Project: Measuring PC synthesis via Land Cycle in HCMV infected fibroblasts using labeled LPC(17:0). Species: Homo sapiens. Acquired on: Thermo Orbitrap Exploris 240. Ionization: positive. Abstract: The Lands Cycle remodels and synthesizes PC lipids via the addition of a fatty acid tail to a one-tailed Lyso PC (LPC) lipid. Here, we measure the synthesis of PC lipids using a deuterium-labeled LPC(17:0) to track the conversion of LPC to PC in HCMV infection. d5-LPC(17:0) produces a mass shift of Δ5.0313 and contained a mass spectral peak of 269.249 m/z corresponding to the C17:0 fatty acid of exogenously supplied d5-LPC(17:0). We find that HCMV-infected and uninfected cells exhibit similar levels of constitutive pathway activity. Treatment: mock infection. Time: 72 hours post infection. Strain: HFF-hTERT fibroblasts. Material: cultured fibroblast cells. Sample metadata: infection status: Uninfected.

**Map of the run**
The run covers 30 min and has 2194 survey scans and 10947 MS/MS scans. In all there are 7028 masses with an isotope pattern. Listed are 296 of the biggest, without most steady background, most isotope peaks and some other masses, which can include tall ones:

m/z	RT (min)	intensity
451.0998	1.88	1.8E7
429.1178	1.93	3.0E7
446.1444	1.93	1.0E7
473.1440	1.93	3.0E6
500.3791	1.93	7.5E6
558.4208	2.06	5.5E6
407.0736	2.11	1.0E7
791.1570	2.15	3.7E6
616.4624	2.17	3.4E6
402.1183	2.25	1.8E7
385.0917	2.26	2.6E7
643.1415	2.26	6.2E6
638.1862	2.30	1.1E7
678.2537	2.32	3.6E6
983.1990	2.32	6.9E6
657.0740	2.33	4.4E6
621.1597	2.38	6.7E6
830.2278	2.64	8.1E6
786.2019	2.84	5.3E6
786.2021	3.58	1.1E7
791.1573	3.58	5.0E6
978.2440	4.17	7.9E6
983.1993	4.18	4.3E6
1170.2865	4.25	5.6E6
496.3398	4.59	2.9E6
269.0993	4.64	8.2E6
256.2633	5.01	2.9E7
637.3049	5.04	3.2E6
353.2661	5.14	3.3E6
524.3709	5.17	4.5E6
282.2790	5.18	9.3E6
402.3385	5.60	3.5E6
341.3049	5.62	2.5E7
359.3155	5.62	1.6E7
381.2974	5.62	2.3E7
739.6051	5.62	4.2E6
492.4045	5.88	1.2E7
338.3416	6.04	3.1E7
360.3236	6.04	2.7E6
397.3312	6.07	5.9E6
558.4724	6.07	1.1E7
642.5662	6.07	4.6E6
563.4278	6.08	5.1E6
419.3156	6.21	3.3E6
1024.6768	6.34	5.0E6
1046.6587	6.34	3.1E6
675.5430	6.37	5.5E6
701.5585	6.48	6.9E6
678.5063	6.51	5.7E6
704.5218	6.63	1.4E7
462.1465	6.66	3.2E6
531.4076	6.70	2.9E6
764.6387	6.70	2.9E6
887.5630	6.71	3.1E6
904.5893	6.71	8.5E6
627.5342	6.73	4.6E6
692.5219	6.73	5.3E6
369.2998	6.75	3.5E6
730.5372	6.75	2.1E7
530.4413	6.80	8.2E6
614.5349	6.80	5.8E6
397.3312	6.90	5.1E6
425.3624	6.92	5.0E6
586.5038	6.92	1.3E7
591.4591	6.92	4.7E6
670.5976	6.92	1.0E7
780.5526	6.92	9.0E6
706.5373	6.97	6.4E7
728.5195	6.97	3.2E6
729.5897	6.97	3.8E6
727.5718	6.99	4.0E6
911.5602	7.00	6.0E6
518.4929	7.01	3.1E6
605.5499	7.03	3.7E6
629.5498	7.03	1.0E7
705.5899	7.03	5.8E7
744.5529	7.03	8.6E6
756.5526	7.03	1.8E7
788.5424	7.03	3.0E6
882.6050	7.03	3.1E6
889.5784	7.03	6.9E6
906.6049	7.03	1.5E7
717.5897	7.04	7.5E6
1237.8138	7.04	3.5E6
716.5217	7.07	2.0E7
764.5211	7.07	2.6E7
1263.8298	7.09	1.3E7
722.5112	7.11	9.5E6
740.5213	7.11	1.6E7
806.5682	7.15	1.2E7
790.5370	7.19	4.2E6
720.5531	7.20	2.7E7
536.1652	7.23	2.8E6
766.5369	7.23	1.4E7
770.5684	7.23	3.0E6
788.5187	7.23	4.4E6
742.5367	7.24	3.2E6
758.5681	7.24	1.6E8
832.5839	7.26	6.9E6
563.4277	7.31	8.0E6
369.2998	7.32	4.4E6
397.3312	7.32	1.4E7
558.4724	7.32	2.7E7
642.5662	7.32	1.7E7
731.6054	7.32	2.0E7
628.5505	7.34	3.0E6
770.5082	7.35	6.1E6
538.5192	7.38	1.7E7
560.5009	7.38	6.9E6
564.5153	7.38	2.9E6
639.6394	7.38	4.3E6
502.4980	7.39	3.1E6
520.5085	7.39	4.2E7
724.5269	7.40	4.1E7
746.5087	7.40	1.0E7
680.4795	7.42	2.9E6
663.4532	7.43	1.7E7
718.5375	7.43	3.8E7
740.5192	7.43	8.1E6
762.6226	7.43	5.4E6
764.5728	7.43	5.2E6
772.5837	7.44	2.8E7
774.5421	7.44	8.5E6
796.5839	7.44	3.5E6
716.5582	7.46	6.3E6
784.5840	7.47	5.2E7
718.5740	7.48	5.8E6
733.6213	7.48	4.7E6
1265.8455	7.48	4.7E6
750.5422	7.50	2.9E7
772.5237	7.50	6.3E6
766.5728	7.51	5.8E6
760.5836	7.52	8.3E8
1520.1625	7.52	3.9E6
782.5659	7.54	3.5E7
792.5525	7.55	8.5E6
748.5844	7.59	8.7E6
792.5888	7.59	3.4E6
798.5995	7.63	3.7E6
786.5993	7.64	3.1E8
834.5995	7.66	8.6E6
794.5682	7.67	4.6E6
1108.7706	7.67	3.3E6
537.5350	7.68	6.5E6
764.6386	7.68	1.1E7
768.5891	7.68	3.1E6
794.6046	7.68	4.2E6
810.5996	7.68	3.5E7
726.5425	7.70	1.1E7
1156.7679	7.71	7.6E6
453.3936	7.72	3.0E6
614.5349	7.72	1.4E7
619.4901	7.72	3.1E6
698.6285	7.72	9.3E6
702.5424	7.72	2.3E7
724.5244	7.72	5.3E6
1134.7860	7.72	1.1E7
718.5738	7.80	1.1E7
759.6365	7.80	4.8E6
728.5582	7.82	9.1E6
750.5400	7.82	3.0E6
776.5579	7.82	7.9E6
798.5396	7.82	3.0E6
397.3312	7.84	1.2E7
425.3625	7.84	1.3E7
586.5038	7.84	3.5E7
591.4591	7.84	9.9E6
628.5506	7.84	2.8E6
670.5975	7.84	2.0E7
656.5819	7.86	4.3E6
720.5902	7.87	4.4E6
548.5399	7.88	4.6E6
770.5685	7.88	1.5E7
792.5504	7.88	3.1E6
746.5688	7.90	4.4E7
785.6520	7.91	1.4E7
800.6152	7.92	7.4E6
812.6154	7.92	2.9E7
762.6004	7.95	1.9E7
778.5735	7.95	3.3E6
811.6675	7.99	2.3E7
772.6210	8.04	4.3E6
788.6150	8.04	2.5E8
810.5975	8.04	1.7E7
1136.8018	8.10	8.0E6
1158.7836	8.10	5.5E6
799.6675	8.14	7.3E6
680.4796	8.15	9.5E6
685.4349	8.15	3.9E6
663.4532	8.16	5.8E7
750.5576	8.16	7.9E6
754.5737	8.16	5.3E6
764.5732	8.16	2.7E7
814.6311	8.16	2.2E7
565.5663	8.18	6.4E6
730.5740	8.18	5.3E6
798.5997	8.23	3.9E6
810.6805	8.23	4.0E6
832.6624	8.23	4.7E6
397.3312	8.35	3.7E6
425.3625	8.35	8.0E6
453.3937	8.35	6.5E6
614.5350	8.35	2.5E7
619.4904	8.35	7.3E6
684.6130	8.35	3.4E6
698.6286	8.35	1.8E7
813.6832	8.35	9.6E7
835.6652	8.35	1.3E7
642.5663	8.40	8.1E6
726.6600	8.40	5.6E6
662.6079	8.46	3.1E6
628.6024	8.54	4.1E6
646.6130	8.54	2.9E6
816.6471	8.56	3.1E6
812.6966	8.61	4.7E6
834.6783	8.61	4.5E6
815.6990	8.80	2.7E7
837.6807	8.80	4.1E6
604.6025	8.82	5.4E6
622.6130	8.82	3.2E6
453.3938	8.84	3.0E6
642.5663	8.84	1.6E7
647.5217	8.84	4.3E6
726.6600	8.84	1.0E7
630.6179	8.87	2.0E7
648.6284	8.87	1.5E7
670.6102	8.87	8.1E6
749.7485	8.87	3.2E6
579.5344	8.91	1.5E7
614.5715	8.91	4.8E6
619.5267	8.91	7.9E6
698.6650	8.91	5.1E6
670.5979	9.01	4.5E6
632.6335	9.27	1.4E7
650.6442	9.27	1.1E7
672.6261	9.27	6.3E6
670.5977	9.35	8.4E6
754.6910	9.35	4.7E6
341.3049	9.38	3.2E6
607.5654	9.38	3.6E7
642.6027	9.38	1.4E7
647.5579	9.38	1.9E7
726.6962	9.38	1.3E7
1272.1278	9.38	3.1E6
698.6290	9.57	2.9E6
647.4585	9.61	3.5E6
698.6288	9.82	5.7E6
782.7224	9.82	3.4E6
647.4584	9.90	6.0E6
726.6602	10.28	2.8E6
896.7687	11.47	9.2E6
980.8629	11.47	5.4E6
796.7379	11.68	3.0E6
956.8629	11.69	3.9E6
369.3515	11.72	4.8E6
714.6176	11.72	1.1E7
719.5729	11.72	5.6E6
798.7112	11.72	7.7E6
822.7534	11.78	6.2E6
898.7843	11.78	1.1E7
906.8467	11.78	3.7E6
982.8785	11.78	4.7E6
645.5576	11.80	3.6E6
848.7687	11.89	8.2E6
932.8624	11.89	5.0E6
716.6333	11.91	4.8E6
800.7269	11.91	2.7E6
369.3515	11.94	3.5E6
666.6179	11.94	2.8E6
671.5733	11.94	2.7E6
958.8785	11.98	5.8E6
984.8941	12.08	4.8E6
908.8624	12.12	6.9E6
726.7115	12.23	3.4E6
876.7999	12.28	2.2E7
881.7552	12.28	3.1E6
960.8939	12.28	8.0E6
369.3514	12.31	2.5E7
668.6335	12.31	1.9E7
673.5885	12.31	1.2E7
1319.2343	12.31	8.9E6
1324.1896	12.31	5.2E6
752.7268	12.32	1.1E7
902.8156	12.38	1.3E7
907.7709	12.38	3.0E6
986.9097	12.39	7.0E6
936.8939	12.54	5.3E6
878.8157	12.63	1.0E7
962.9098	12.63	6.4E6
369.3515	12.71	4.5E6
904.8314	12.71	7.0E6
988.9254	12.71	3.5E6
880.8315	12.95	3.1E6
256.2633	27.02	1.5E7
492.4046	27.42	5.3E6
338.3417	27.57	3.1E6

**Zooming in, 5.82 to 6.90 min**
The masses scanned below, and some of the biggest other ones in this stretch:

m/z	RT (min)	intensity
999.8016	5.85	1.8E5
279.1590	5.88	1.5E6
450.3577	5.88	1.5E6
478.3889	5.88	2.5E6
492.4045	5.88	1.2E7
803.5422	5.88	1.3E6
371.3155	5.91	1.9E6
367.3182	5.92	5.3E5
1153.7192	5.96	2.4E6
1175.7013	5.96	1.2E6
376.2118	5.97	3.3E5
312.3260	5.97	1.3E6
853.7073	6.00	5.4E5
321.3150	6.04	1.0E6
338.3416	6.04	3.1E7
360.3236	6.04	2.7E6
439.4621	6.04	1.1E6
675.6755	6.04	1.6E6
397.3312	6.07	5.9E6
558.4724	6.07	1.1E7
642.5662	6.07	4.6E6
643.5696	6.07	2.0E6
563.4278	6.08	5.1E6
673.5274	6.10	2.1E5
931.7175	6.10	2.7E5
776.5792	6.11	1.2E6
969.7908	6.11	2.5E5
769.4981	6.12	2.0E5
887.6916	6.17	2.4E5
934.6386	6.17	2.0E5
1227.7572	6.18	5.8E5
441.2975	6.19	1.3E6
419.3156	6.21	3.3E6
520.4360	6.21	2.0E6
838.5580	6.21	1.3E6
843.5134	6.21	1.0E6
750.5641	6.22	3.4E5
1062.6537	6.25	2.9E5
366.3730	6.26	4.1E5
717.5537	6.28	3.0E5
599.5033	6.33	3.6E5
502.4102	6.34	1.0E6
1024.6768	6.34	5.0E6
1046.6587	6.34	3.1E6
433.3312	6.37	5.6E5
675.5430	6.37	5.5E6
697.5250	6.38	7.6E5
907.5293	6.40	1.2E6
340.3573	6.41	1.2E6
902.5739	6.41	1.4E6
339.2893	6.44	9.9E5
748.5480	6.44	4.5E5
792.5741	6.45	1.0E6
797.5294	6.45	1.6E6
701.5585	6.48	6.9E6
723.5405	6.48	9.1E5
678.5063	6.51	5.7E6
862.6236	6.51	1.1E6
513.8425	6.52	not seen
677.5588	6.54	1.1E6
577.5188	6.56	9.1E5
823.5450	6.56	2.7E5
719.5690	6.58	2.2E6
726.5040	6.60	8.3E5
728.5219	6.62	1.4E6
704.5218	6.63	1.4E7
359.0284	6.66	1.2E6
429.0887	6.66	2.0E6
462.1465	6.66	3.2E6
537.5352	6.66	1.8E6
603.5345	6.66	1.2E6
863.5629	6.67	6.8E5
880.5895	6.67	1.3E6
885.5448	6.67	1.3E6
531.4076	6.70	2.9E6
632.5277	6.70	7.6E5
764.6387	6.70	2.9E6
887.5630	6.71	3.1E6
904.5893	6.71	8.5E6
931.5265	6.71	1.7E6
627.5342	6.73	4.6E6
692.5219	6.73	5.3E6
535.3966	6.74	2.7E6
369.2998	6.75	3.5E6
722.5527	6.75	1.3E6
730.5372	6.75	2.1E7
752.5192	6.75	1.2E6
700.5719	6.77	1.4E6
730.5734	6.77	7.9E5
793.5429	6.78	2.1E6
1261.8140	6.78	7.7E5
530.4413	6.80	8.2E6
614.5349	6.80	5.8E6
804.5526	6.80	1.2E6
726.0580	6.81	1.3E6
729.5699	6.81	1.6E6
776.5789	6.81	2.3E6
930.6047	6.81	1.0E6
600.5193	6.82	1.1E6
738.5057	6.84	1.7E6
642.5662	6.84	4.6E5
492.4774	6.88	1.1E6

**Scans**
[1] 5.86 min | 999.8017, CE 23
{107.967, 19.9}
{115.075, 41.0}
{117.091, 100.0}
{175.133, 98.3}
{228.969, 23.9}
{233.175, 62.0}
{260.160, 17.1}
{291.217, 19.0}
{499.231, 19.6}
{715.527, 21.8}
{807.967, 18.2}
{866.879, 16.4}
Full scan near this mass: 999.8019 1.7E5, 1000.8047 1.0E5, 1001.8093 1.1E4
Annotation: No confident match or formula.

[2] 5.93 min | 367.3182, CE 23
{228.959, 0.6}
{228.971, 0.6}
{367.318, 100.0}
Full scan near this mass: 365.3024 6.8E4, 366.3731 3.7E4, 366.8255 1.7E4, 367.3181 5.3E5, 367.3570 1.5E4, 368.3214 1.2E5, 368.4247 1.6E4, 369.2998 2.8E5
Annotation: Ion formula probably C21H44NaO3+. Another ion of the same compound would help confirm this.

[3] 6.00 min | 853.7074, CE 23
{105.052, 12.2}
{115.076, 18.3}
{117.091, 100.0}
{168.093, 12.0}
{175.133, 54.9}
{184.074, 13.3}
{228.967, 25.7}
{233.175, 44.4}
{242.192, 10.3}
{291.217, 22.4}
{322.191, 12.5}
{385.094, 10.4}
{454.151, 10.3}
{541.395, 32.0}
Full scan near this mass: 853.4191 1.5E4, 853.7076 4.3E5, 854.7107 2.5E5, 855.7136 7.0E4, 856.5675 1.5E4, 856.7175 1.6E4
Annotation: Unknown.

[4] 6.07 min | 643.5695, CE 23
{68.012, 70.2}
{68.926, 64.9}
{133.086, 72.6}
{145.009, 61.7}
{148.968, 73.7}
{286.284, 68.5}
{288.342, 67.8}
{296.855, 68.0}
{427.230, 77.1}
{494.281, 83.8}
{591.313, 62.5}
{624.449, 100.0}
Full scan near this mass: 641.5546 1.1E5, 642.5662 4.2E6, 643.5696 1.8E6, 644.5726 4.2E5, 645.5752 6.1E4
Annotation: Ion formula probably C38H76NO6+. The selected precursor is its M+1 isotope peak.

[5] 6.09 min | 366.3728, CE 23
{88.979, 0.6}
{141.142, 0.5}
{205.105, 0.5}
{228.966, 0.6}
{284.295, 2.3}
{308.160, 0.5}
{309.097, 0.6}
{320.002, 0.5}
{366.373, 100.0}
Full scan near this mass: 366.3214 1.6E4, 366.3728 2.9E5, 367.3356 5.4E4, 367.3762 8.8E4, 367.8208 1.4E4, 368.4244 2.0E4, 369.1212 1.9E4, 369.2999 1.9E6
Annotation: Ion formula probably C24H48NO+.

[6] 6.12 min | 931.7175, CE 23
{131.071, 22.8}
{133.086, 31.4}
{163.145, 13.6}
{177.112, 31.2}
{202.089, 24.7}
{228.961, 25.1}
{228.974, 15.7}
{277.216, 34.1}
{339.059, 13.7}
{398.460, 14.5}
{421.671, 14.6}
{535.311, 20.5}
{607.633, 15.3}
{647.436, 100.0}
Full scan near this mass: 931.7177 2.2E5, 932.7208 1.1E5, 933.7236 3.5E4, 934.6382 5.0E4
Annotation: Unknown.

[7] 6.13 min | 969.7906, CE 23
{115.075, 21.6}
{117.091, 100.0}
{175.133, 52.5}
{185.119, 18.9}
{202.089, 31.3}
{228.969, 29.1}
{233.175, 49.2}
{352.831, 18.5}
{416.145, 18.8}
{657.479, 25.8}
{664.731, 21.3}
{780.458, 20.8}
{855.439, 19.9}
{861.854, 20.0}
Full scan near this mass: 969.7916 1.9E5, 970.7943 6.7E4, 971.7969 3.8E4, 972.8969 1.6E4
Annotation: Unassigned.

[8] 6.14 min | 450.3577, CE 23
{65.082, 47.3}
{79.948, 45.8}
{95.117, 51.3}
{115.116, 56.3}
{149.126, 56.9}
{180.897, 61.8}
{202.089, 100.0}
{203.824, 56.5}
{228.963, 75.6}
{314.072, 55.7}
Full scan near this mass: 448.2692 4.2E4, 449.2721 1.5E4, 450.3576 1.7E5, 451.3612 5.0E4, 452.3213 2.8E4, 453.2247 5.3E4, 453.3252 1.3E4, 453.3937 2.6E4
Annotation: Ion formula probably C27H48NO4+. A better scan would help confirm this. Much of the strong signal is not assigned to this ion.

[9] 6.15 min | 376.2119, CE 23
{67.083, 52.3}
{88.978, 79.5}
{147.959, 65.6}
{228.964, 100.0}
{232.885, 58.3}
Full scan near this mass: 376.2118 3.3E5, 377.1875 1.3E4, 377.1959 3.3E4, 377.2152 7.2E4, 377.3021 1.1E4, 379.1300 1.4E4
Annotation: Ion formula probably C21H30NO5+. Another ion of the same compound would help confirm this. Much of the strong signal is not assigned to this ion.

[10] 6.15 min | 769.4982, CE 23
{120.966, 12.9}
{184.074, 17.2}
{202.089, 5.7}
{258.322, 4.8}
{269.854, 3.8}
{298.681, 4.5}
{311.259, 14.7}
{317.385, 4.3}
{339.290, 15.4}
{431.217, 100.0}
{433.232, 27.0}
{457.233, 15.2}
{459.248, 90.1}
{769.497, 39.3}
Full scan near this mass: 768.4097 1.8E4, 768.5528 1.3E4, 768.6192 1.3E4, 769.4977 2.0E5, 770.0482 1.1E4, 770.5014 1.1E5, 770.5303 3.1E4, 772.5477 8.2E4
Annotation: C40H75NaO10P+; most likely C40H75O10P as [M+Na]+. No structure assigned. Likely class: Glycerophospholipids.
Assigned peaks:
339.290 C21H39O3+
431.217 C19H37NaO7P+
433.232 C19H39NaO7P+
457.233 C21H39NaO7P+
459.248 C21H41NaO7P+
769.497 precursor

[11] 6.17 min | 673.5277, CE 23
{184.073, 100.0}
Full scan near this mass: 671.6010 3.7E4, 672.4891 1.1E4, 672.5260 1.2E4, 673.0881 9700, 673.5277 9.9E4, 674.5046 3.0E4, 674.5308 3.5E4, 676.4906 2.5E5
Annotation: C37H74N2O6P+; most likely C37H73N2O6P as [M+H]+. No structure assigned. Likely class: Sphingolipids.
Assigned peaks:
184.073 C5H15NO4P+

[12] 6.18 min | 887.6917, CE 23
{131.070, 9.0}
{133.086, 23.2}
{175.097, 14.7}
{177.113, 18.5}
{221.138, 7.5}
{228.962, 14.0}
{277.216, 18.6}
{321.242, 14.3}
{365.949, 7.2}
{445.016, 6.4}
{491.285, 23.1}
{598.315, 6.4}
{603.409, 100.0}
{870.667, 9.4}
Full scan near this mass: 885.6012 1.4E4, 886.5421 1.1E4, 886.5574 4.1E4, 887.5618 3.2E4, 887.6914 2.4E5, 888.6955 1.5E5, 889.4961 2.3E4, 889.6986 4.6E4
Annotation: No confident match or formula.

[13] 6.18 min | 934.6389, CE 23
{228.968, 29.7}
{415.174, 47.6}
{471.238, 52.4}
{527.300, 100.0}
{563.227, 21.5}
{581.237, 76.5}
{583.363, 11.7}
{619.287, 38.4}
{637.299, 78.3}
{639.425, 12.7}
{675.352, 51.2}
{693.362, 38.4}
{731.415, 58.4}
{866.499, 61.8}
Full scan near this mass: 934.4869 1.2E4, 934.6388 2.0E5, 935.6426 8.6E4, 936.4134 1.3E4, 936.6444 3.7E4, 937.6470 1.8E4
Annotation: [M+NH4]+ of C56H84O10; best candidate, uncertain: CC(C)(C)c1cc(CCC(=O)OCC(CO)(COC(=O)CCc2cc(C(C)(C)C)c(O)c(C(C)(C)C)c2)COC(=O)CCc2cc(C(C)(C)C)c(O)c(C(C)(C)C)c2)cc(C(C)(C)C)c1O. A better scan would help confirm this.
Assigned peaks:
415.174 C23H27O7+
471.238 C27H35O7+
527.300 C31H43O7+
581.237 C32H37O10+
583.363 C35H51O7+
637.299 C36H45O10+
639.425 C39H59O7+
693.362 C40H53O10+
Ranked candidates for C56H84O10 [M+NH4]+:
CC(C)(C)c1cc(CCC(=O)OCC(CO)(COC(=O)CCc2cc(C(C)(C)C)c(O)c(C(C)(C)C)c2)COC(=O)CCc2cc(C(C)(C)C)c(O)c(C(C)(C)C)c2)cc(C(C)(C)C)c1O 0.64
not listed 0.36

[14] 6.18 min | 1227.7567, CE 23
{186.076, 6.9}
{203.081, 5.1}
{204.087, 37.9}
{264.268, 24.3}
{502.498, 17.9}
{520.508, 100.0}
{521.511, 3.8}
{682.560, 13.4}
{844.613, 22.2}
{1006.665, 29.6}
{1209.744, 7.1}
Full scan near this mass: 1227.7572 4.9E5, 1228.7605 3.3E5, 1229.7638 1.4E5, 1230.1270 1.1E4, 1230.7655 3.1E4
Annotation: Composition C60H111N2O23+; not identified further. Likely class: Sphingolipids.
Assigned peaks:
186.076 C8H12NO4+
203.081 C11H11N2O2+
204.087 C8H14NO5+
264.268 C18H34N+
502.498 C34H64NO+
844.613 C46H86NO12+
1006.665 C52H96NO17+
1209.744 C60H109N2O22+ loss of H2O

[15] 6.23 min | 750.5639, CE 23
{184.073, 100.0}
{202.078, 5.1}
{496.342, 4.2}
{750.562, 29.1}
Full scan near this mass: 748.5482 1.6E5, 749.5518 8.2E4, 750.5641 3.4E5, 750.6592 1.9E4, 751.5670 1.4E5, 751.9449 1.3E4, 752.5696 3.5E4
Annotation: Tentatively the lipid PC 32:0;O (C40H80NO9P, [M+H]+).
Assigned peaks:
184.073 C5H15NO4P+
750.562 precursor

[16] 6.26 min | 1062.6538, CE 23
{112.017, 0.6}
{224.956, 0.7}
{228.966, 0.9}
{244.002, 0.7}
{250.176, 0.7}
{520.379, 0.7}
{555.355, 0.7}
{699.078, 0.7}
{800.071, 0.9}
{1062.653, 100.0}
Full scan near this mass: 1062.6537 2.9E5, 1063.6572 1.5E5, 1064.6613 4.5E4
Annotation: Ion formula probably C52H97NNaO19+. Another ion of the same compound would help confirm this.

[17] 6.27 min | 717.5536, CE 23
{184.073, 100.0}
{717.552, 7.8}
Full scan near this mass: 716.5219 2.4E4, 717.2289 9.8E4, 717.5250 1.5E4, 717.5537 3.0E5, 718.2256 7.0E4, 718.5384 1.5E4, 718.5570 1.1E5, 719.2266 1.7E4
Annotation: C39H78N2O7P+; most likely C39H77N2O7P as [M+H]+. No structure assigned.
Assigned peaks:
184.073 C5H15NO4P+
717.552 precursor

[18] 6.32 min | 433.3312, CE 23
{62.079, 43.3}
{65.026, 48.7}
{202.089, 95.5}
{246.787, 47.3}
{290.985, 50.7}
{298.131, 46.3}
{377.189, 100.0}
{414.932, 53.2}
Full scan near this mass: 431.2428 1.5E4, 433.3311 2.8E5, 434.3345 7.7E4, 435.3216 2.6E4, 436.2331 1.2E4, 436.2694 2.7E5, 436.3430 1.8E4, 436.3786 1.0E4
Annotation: Ion formula probably C27H45O4+. Another ion of the same compound would help confirm this. Much of the strong signal is not assigned to this ion.

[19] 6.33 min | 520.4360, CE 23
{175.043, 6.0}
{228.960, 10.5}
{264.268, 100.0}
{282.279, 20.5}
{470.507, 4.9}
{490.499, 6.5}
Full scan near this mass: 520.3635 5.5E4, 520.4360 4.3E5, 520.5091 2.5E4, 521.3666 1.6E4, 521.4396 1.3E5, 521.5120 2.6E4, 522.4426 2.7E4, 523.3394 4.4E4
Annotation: Composition C32H58NO4+; not identified further.
Assigned peaks:
264.268 C18H34N+
282.279 C18H36NO+

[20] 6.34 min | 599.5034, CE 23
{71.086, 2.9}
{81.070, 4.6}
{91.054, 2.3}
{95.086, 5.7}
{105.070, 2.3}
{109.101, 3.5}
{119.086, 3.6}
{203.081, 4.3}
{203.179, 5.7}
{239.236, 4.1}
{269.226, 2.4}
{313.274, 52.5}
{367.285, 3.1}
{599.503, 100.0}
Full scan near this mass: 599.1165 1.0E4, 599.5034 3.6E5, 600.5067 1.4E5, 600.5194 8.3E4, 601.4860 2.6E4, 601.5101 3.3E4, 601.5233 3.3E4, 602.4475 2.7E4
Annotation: Ion formula probably C39H67O4+.
Assigned peaks:
71.086 C5H11+
81.070 C6H9+
91.054 C7H7+
95.086 C7H11+
105.070 C8H9+
109.101 C8H13+
119.086 C9H11+
203.179 C15H23+
239.236 C16H31O+
269.226 C20H29+
313.274 C19H37O3+
367.285 C22H39O4+
599.503 precursor

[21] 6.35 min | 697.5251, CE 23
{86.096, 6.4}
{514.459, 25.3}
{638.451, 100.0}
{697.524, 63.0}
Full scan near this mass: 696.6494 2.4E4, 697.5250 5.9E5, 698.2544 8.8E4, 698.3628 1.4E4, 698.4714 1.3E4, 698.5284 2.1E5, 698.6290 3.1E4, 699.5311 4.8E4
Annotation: Lipid SM 32:1;O2 (C37H75N2O6P, [M+Na]+); chains and positions are not fixed.
Assigned peaks:
86.096 C5H12N+
514.459 C32H61NNaO2+
638.451 C34H66NNaO6P+ loss of C3H9N
697.524 precursor

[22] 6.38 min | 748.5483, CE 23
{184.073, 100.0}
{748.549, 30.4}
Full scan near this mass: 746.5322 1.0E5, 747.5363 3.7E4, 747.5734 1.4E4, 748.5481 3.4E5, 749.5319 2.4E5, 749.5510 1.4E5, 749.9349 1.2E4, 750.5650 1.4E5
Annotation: C40H79NO9P+; most likely C40H78NO9P as [M+H]+. No structure assigned. Likely class: Glycerophospholipids.
Assigned peaks:
184.073 C5H15NO4P+
748.549 precursor

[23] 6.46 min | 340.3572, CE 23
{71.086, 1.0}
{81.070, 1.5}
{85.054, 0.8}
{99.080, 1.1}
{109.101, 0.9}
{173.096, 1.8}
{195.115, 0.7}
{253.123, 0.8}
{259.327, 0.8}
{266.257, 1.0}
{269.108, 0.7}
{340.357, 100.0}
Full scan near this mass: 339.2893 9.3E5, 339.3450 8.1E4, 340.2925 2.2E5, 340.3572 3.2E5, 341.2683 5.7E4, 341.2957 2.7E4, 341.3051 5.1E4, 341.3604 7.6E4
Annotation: Ion formula probably C22H46NO+.

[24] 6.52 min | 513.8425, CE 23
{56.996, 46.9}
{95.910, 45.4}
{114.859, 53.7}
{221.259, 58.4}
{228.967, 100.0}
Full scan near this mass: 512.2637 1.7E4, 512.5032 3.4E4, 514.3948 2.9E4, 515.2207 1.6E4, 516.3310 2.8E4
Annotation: Reads as inorganic or metal-containing ion.

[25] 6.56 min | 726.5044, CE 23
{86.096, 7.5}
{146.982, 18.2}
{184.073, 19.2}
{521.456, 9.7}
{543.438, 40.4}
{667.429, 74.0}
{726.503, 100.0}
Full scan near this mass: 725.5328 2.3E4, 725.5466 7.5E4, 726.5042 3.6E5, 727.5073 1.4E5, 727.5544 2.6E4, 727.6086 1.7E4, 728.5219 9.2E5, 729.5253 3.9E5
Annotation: Lipid PC 30:1 (C38H74NO8P, [M+Na]+); chains and positions are not fixed.
Assigned peaks:
86.096 C5H12N+
146.982 C2H5NaO4P+
521.456 C33H61O4+
543.438 C33H60NaO4+
667.429 C35H65NaO8P+ loss of C3H9N
726.503 precursor

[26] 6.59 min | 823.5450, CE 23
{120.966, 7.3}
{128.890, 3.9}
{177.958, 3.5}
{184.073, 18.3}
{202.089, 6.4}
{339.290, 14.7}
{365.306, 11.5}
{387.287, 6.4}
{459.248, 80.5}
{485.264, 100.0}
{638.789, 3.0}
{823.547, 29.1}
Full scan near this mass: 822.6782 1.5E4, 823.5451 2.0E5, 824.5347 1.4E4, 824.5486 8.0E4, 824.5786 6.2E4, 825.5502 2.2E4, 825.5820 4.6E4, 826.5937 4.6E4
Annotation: Ion formula probably C44H81NaO10P+.
Assigned peaks:
339.290 C21H39O3+
387.287 C23H40NaO3+
459.248 C21H41NaO7P+
485.264 C23H43NaO7P+
823.547 precursor

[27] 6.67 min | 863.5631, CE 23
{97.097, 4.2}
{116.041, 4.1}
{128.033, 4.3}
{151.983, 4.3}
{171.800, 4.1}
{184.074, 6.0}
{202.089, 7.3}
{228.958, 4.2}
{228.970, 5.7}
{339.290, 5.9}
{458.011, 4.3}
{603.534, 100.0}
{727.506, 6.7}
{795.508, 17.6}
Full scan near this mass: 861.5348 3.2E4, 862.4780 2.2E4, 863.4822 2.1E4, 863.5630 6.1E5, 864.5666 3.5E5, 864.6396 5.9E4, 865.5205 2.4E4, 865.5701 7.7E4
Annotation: Likely the lipid PI 36:2 (C45H83O13P, [M+H]+). Another ion of the same compound would help confirm this.
Assigned peaks:
339.290 C21H39O3+
603.534 C39H71O4+
727.506 C44H72O6P+

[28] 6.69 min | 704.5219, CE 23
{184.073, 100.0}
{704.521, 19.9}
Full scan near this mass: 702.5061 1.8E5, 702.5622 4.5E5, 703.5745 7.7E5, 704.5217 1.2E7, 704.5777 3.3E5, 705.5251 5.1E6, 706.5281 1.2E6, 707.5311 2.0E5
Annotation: Comes out with scan 25, and together they fit one molecule, C38H74NO8P, as [M+Na]+ there and [M+H]+ here. The ion is then C38H75NO8P+.
Assigned peaks:
184.073 C5H15NO4P+
704.521 precursor

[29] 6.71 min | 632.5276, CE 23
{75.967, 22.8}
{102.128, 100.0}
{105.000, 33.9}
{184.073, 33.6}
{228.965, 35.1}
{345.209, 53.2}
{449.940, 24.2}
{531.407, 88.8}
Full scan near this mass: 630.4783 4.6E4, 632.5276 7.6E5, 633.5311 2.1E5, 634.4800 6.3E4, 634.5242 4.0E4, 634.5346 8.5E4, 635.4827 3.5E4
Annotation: Candidate ion formulas, none certain: C36H74NO5S+ 0.15.

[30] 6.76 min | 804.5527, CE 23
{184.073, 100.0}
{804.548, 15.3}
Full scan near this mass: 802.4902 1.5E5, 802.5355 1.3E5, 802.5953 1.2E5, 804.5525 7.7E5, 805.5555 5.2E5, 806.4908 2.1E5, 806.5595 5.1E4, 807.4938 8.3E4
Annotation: C46H79NO8P+; most likely C46H78NO8P as [M+H]+. No structure assigned. Likely class: Glycerophospholipids.
Assigned peaks:
184.073 C5H15NO4P+
804.548 precursor

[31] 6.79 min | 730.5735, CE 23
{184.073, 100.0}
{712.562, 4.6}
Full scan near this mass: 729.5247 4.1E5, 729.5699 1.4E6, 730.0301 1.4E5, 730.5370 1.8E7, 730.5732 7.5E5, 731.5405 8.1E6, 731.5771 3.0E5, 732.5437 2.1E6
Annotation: Ion formula probably C41H81NO7P+. The spectrum may be mixed.
Assigned peaks:
184.073 C5H15NO4P+
712.562 C41H79NO6P+ loss of H2O

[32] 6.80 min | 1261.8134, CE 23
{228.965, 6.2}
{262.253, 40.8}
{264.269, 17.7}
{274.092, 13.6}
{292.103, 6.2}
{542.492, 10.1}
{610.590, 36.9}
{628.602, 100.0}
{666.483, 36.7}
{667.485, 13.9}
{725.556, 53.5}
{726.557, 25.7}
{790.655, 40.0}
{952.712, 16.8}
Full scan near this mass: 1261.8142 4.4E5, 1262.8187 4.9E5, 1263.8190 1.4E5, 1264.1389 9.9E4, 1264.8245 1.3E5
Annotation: Composition C65H117N2O21+; not identified further. Much of the strong signal is not assigned to this ion.

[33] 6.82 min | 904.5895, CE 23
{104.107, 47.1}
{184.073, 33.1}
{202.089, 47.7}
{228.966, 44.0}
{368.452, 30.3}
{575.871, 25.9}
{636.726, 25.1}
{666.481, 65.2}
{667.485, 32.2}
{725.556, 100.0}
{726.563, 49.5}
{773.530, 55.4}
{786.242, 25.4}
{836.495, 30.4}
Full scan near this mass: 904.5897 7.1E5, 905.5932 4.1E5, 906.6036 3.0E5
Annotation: Composition C47H87NO13P+; not identified further. A better scan would help confirm this.

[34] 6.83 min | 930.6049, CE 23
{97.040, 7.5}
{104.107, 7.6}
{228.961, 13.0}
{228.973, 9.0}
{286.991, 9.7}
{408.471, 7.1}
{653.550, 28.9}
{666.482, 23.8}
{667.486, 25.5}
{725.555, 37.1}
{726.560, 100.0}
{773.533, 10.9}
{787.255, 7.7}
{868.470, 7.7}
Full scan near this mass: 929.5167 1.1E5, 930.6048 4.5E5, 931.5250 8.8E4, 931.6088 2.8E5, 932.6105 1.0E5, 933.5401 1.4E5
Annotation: Ion formula probably C49H89NO13P+.

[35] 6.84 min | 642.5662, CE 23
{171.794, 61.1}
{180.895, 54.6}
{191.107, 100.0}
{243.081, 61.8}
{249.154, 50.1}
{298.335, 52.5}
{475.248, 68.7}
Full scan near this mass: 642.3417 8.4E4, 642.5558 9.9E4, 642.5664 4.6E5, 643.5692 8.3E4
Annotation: Ion formula probably C38H76NO6+. A better scan would help confirm this.

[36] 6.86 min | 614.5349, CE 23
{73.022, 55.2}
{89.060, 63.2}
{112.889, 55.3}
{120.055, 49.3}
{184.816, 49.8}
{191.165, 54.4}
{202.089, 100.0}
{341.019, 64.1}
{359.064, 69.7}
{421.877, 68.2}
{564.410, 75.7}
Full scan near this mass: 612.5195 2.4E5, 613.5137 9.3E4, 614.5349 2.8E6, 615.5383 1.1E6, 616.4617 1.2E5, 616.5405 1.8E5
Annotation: Ion formula probably C36H72NO6+. Much of the strong signal is not assigned to this ion.

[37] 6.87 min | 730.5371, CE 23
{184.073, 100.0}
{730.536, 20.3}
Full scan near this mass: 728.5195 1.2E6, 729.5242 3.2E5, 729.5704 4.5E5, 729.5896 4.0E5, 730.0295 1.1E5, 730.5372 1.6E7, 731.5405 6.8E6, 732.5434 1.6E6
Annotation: C40H77NO8P+; most likely C40H76NO8P as [M+H]+. No structure assigned. Likely class: Glycerophospholipids.
Assigned peaks:
184.073 C5H15NO4P+
730.536 precursor

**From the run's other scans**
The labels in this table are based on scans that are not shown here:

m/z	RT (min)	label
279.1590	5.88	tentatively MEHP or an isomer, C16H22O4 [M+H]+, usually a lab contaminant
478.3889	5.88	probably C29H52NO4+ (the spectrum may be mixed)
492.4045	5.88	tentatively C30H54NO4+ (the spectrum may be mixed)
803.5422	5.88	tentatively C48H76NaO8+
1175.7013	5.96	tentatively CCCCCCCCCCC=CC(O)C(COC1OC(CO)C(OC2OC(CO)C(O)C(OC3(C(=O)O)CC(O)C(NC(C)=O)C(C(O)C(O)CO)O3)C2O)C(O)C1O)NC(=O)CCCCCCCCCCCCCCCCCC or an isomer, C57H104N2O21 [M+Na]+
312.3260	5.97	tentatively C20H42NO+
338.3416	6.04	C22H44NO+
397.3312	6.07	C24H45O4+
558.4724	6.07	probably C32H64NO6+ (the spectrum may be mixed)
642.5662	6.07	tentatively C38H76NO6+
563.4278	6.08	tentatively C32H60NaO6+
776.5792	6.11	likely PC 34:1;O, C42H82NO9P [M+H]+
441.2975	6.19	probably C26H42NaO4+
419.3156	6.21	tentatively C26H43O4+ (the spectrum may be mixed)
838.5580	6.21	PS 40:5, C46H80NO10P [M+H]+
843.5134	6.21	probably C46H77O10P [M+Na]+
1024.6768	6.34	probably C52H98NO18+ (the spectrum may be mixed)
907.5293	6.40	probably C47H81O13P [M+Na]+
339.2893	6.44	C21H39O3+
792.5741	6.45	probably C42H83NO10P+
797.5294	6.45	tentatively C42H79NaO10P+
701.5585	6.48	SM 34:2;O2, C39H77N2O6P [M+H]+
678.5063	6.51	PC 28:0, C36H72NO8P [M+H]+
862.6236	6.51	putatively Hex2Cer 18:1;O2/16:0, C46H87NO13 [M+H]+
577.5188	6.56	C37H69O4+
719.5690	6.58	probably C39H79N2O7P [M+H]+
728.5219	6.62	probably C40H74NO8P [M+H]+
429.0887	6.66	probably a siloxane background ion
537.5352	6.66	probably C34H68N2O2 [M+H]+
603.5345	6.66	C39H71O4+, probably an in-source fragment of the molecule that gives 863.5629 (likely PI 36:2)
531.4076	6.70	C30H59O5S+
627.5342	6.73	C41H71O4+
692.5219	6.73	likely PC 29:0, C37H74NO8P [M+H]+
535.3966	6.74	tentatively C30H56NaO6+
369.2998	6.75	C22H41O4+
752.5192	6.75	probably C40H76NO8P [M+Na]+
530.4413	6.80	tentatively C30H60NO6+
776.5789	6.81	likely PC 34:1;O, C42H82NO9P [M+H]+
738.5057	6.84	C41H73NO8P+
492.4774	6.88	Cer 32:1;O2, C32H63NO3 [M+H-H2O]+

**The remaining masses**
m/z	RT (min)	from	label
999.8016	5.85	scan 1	unknown
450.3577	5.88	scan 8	tentatively C27H48NO4+ (the spectrum may be mixed)
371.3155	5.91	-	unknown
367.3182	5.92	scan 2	tentatively C21H44NaO3+
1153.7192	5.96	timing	probably [M+H]+ of the molecule that gives 1175.7013 (C57H104N2O21)
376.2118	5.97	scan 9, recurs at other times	tentatively C21H30NO5+ (the spectrum may be mixed) (perhaps background, or a peak's tail)
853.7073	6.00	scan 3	unknown
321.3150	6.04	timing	probably [M+H-NH3]+ of the molecule that gives 338.3416 (C22H43NO)
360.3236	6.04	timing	probably [M+Na]+ of the molecule that gives 338.3416 (C22H43NO)
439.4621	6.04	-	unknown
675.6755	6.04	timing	probably [2M+H]+ of the molecule that gives 338.3416 (C22H43NO)
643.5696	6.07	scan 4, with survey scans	probably an isotope peak of 642.5662
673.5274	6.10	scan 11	probably C37H73N2O6P [M+H]+
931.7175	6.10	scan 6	unknown
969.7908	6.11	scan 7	unknown
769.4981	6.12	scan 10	probably C40H75O10P [M+Na]+
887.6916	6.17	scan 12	unknown
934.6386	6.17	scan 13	tentatively CC(C)(C)c1cc(CCC(=O)OCC(CO)(COC(=O)CCc2cc(C(C)(C)C)c(O)c(C(C)(C)C)c2)COC(=O)CCc2cc(C(C)(C)C)c(O)c(C(C)(C)C)c2)cc(C(C)(C)C)c1O, C56H84O10 [M+NH4]+, usually a lab contaminant
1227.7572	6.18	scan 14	C60H111N2O23+
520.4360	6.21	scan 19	C32H58NO4+
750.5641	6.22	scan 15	tentatively PC 32:0;O, C40H80NO9P [M+H]+
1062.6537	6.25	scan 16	tentatively C52H97NNaO19+
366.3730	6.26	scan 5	tentatively C24H48NO+
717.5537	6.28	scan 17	probably C39H77N2O7P [M+H]+
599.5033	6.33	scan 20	tentatively C39H67O4+
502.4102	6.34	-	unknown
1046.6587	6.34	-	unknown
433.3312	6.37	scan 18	tentatively C27H45O4+ (the spectrum may be mixed)
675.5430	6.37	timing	probably [M+H]+ of the molecule that gives 697.5250 (SM 32:1;O2)
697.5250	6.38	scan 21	SM 32:1;O2, C37H75N2O6P [M+Na]+
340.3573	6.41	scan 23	tentatively C22H46NO+
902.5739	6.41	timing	probably [M+NH4]+ of the molecule that gives 907.5293 (C47H81O13P)
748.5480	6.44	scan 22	probably C40H78NO9P [M+H]+
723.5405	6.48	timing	probably [M+Na]+ of the molecule that gives 701.5585 (SM 34:2;O2)
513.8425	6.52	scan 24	probably an inorganic or metal-containing ion (not in the survey scan, so doubtful)
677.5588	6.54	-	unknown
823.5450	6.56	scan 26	tentatively C44H81NaO10P+
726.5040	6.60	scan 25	PC 30:1, C38H74NO8P [M+Na]+
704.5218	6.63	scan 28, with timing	probably [M+H]+ of the molecule that gives 726.5040 (PC 30:1)
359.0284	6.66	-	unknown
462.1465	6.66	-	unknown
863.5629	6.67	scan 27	likely PI 36:2, C45H83O13P [M+H]+
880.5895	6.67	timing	probably [M+NH4]+ of the molecule that gives 863.5629 (likely PI 36:2)
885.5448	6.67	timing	probably [M+Na]+ of the molecule that gives 863.5629 (likely PI 36:2)
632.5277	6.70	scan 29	unknown
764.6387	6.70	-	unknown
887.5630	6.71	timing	probably [M+H]+ of the molecule that gives 904.5893 (C47H83O13P)
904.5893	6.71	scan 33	probably C47H87NO13P+, which with 887.5630 and 931.5265 fits [M+NH4]+ of C47H83O13P
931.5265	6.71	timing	probably [M+2Na-H]+ of the molecule that gives 904.5893 (C47H83O13P)
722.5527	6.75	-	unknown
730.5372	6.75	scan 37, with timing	probably [M+H]+ of the molecule that gives 752.5192 (C40H76NO8P)
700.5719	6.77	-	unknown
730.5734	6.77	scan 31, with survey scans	probably an isotope peak of 729.5699, and not the ion that its scan alone suggests
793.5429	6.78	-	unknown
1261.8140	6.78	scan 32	probably C65H117N2O21+ (the spectrum may be mixed)
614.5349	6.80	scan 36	tentatively C36H72NO6+ (the spectrum may be mixed)
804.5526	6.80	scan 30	probably C46H78NO8P [M+H]+
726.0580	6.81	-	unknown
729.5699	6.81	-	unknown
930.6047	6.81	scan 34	tentatively C49H89NO13P+
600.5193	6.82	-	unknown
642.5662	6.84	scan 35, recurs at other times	tentatively C38H76NO6+ (perhaps background, or a peak's tail)

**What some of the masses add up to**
- At 5.96 min, 2 masses probably come from one molecule, tentatively CCCCCCCCCCC=CC(O)C(COC1OC(CO)C(OC2OC(CO)C(O)C(OC3(C(=O)O)CC(O)C(NC(C)=O)C(C(O)C(O)CO)O3)C2O)C(O)C1O)NC(=O)CCCCCCCCCCCCCCCCCC or an isomer (C57H104N2O21): 1175.7013 [M+Na]+ and 1153.7192 [M+H]+.
- At 6.04 min, 4 masses probably come from one molecule, C22H43NO: 338.3416 [M+H]+, 360.3236 [M+Na]+, 675.6755 [2M+H]+ and 321.3150 [M+H-NH3]+.
- At 6.38 min, 2 masses probably come from one molecule, SM 32:1;O2 (C37H75N2O6P): 697.5250 [M+Na]+ and 675.5430 [M+H]+.
- At 6.40 min, 2 masses probably come from one molecule, C47H81O13P: 907.5293 [M+Na]+ and 902.5739 [M+NH4]+.
- At 6.48 min, 2 masses probably come from one molecule, SM 34:2;O2 (C39H77N2O6P): 701.5585 [M+H]+ and 723.5405 [M+Na]+.
- At 6.60 min, 2 masses probably come from one molecule, PC 30:1 (C38H74NO8P): 726.5040 [M+Na]+ and 704.5218 [M+H]+.
- At 6.67 min, 4 masses probably come from one molecule, likely PI 36:2 (C45H83O13P): 863.5629 [M+H]+, 885.5448 [M+Na]+, 880.5895 [M+NH4]+ and 603.5345 fragment.
- At 6.71 min, 3 masses probably come from one molecule, C47H83O13P: 904.5893 [M+NH4]+, 887.5630 [M+H]+ and 931.5265 [M+2Na-H]+.
- At 6.75 min, 2 masses probably come from one molecule, C40H76NO8P: 752.5192 [M+Na]+ and 730.5372 [M+H]+.